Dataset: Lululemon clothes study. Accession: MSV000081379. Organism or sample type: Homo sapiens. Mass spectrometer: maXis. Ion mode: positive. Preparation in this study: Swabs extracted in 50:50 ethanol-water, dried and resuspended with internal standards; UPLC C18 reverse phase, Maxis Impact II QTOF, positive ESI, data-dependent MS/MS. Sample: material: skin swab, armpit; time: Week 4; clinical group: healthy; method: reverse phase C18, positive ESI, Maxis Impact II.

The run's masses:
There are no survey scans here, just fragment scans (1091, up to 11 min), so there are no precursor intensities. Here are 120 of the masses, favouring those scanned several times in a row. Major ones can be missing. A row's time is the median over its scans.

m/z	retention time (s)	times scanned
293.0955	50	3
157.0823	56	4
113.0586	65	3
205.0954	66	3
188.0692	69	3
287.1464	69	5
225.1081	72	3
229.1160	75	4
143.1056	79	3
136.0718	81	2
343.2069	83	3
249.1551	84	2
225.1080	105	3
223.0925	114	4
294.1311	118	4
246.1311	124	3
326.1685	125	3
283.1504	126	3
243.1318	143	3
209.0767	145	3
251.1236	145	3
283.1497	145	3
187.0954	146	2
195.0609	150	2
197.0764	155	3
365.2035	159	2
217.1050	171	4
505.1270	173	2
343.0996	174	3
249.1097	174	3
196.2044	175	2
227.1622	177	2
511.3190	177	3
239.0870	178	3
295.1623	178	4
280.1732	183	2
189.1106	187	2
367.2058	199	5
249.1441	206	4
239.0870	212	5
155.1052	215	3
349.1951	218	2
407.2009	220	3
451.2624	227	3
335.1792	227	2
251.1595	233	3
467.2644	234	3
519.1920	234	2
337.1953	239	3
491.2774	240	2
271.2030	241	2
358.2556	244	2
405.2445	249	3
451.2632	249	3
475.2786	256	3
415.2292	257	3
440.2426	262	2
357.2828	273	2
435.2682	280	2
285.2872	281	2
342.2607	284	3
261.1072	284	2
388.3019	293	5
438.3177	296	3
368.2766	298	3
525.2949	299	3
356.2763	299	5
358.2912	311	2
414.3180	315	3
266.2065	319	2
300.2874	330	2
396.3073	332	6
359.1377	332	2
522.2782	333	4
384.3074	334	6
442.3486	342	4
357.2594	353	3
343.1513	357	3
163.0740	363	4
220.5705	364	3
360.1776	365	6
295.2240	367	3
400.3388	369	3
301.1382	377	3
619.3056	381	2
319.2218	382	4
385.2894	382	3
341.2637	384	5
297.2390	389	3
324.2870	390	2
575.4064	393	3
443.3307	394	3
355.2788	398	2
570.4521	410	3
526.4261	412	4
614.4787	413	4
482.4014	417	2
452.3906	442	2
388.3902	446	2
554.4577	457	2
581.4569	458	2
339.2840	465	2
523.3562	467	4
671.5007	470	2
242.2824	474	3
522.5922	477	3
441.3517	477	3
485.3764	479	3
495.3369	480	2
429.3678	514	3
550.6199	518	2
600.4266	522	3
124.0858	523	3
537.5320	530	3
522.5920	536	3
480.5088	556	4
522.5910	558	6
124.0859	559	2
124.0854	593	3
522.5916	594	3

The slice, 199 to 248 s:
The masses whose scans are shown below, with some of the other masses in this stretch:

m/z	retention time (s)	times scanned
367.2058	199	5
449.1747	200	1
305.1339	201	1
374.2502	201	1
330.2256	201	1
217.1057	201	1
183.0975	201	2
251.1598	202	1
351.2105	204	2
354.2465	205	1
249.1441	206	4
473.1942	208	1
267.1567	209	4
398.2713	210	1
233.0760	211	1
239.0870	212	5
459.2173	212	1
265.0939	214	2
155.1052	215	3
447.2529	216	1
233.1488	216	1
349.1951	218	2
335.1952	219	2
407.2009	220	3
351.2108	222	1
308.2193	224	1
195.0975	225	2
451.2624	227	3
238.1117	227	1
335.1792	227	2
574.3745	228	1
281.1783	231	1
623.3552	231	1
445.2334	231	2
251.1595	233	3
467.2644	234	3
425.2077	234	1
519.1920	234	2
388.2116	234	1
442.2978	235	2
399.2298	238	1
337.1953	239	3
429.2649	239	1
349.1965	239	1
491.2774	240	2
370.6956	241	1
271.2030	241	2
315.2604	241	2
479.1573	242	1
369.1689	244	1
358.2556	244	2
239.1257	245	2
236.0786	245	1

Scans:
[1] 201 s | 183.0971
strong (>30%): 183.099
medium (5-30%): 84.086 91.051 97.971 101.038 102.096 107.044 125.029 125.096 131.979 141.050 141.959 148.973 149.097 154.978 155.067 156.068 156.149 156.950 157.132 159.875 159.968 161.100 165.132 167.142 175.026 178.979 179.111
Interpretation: Mass differences fit C2H4 to 155.067, C3H6 to 141.050.

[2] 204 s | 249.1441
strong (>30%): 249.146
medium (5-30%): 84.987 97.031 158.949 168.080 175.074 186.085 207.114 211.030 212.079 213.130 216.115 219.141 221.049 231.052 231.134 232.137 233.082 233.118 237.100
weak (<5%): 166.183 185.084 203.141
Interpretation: Best ion formula, uncertain: C13H22NaO3+. This ion alone may not settle the call.

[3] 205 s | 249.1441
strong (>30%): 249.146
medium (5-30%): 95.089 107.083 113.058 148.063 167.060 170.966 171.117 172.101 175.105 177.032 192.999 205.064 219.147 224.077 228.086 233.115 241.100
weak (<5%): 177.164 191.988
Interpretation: Best ion formula, uncertain: C13H22NaO3+. This ion alone may not settle the call.

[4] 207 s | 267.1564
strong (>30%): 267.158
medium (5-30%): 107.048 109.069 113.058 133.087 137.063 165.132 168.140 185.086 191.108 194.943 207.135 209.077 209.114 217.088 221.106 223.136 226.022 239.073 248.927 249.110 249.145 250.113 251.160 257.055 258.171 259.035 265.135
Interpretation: Best ion formula, uncertain: C15H23O4+. A better scan would help confirm this.

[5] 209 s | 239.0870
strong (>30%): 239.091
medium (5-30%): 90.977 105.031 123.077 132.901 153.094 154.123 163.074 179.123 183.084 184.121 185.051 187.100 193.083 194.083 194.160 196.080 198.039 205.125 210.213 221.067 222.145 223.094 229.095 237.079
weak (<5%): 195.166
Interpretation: Best ion formula, uncertain: C10H16NaO5+. This ion alone may not settle the call.

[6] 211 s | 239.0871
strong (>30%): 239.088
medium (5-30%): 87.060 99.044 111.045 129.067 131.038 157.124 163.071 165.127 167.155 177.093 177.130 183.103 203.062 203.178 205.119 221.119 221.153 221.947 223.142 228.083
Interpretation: Best ion formula, uncertain: C10H16NaO5+. This ion alone may not settle the call.

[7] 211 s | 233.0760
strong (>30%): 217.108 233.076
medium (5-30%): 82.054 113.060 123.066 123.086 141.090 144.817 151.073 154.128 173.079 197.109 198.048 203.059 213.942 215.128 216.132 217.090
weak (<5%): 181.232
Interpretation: Best ion formula, uncertain: C11H14NaO4+. This ion alone may not settle the call.

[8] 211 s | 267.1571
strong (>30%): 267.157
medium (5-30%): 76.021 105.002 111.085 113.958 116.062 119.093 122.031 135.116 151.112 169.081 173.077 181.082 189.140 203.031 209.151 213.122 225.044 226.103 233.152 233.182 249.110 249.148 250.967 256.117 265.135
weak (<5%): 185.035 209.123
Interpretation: Best ion formula, uncertain: C15H23O4+. A better scan would help confirm this.

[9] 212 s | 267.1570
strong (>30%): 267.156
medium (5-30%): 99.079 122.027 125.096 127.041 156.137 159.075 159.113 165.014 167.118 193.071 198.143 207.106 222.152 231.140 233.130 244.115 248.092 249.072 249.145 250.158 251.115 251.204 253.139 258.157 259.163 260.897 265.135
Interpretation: Ion formula C15H23O4+; adduct and structure open. A better scan would help confirm this.

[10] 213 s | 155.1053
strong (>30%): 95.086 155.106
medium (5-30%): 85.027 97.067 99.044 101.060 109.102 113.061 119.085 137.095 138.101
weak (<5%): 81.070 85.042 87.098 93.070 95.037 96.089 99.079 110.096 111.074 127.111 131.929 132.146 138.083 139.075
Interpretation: Likely formula C9H14O2 ([M+H]+, ion C9H15O2+). A better scan would help confirm this. (p = 0.79).
Ranked candidates for C9H14O2 [M+H]+: 5-pent-1-enyloxolan-2-one, CCCC=CC1CCC(=O)O1 0.11; 5-(3-methylbut-1-enyl)oxolan-2-one, CC(C)C=CC1CCC(=O)O1 0.03; not listed 0.86
Peak formulas, by exact mass: 81.070 = C6H9+; 85.027 = C4H5O2+; 93.070 = C7H9+; 95.086 = C7H11+; 97.067 = C6H9O+; 99.044 = C5H7O2+; 99.079 = C6H11O+; 101.060 = C5H9O2+; 109.102 = C8H13+; 113.061 = C6H9O2+; 119.085 = C9H11+; 127.111 = C8H15O+; 137.095 = C9H13O+; 139.075 = C8H11O2+; 155.106 = C9H15O2+ precursor

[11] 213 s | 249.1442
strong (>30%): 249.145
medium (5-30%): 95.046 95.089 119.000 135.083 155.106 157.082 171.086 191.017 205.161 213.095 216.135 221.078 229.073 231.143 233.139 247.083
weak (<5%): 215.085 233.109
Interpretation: Ion formula C13H22NaO3+; adduct and structure open. This ion alone may not settle the call.

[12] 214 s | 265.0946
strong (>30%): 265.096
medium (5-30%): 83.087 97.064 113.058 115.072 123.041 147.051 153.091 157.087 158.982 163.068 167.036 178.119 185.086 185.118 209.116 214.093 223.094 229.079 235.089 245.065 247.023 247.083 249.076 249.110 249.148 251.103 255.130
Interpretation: Best ion formula, uncertain: C16H13N2O2+. A better scan would help confirm this.

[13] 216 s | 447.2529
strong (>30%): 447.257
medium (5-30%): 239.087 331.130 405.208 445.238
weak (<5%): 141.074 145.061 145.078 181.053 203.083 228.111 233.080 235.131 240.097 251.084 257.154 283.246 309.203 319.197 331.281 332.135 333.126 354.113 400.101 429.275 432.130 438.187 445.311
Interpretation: Mass differences fit C3H6 to 405.208.

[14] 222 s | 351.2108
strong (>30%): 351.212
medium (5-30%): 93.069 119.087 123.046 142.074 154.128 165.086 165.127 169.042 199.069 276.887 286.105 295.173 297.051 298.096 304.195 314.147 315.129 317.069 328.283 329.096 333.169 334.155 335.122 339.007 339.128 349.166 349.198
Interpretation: Best ion formula, uncertain: C18H32NaO5+. This ion alone may not settle the call.

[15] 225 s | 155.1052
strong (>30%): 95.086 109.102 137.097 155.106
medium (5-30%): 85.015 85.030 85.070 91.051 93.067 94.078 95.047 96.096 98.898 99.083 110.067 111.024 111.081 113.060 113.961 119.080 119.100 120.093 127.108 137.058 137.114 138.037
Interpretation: Ion formula C9H15O2+; adduct and structure open.

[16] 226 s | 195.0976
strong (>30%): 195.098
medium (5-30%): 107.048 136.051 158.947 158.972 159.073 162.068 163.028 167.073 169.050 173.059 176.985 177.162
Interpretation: Best ion formula, uncertain: C9H16NaO3+. A better scan would help confirm this.

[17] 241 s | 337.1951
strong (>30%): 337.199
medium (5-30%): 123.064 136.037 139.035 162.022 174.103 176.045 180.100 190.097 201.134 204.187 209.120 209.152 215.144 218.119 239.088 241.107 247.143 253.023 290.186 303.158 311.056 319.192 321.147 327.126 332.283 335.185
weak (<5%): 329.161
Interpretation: Best ion formula, uncertain: C15H25N6O3+. A better scan would help confirm this. (p = 0.71).
Peak formulas, by exact mass: 174.103 = C10H12N3+; 176.045 = C8H6N3O2+; 190.097 = C10H12N3O+; 201.134 = C8H17N4O2+; 239.088 = C8H11N6O3+; 303.158 = C14H19N6O2+; 319.192 = C15H23N6O2+; 337.199 = C15H25N6O3+ precursor

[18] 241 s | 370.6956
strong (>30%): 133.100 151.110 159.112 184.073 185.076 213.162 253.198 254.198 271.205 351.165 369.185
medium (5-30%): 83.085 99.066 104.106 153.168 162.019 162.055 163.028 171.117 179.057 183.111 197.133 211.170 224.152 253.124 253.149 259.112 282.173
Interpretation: By mass alone: 104.106 C5H14NO+, 83.085 C6H11+.

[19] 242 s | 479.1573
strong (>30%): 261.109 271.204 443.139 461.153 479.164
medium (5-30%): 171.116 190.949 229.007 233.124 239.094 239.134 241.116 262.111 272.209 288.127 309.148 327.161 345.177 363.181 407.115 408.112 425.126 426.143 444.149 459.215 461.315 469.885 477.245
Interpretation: Mass differences fit 2 H2O to 443.139, 3 H2O to 425.126.

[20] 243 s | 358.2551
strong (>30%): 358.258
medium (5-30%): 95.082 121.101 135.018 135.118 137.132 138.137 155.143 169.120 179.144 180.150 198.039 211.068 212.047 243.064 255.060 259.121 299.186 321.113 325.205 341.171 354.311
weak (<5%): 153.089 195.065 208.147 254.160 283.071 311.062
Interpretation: Best ion formula, uncertain: C19H36NO5+. A better scan would help confirm this.

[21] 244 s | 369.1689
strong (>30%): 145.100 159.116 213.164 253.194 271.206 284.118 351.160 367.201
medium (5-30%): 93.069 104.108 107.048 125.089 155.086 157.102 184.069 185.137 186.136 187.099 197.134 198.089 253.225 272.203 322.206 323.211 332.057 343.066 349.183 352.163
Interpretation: Ion formula C19H29O5S+; adduct and structure open. A better scan would help confirm this. Some main peaks are unassigned, so the spectrum may be mixed.

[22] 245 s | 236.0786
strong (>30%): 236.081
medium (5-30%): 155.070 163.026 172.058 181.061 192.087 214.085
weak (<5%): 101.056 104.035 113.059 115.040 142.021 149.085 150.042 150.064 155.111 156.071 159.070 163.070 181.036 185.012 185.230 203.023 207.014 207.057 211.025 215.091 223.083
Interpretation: Mass differences fit CO2 to 192.087, C5H8O4 to 104.035.

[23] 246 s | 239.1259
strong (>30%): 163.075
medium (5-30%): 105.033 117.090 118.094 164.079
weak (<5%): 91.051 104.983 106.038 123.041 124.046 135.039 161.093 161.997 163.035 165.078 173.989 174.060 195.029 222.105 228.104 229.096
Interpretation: Likely formula C13H18O4 ([M+H]+, ion C13H19O4+). A better scan would help confirm this. (p = 0.90).
Ranked candidates for C13H18O4 [M+H]+: 1-(2-hydroxypropoxy)propan-2-yl benzoate, CC(O)COCC(C)OC(=O)c1ccccc1 0.34; 1-(1-hydroxypropan-2-yloxy)propan-2-yl benzoate, CC(CO)OCC(C)OC(=O)c1ccccc1 0.08; not listed 0.58
Peak formulas, by exact mass: 105.033 = C7H5O+; 117.090 = C6H13O2+; 163.075 = C10H11O2+

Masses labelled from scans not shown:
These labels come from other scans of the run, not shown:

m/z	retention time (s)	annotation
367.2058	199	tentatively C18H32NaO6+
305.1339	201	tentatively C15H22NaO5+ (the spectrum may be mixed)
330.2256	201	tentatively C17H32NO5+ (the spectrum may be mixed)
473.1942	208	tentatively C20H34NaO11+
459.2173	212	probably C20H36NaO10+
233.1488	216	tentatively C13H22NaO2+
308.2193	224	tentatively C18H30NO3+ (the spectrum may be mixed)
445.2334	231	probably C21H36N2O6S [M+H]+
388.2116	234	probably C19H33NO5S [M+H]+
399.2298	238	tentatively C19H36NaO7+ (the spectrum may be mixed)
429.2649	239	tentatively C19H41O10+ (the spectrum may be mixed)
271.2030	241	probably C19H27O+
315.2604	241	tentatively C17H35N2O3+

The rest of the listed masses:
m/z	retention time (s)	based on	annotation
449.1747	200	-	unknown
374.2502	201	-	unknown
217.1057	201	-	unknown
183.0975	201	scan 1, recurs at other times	unknown (perhaps background, or a peak's tail)
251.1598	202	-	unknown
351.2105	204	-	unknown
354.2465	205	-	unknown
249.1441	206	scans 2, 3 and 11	tentatively C13H22NaO3+
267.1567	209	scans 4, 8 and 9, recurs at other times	tentatively C15H23O4+ (perhaps background, or a peak's tail)
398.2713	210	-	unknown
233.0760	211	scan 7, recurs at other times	tentatively C11H14NaO4+ (perhaps background, or a peak's tail)
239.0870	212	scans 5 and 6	tentatively C10H16NaO5+
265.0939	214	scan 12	tentatively C16H13N2O2+
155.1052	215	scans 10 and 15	probably C9H14O2 [M+H]+
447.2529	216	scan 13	unknown
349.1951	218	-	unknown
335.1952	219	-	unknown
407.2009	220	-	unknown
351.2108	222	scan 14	tentatively C18H32NaO5+
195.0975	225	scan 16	tentatively C9H16NaO3+
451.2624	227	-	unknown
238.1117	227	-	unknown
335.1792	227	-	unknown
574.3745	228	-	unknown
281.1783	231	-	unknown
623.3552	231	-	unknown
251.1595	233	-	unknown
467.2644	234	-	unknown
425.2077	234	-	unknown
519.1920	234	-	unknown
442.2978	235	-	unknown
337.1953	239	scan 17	tentatively C15H25N6O3+
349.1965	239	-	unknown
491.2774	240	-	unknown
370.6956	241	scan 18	unknown
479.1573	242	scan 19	unknown
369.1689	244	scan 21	probably C19H29O5S+ (the spectrum may be mixed)
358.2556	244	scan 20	tentatively C19H36NO5+
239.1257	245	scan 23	probably C13H18O4 [M+H]+
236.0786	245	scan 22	unknown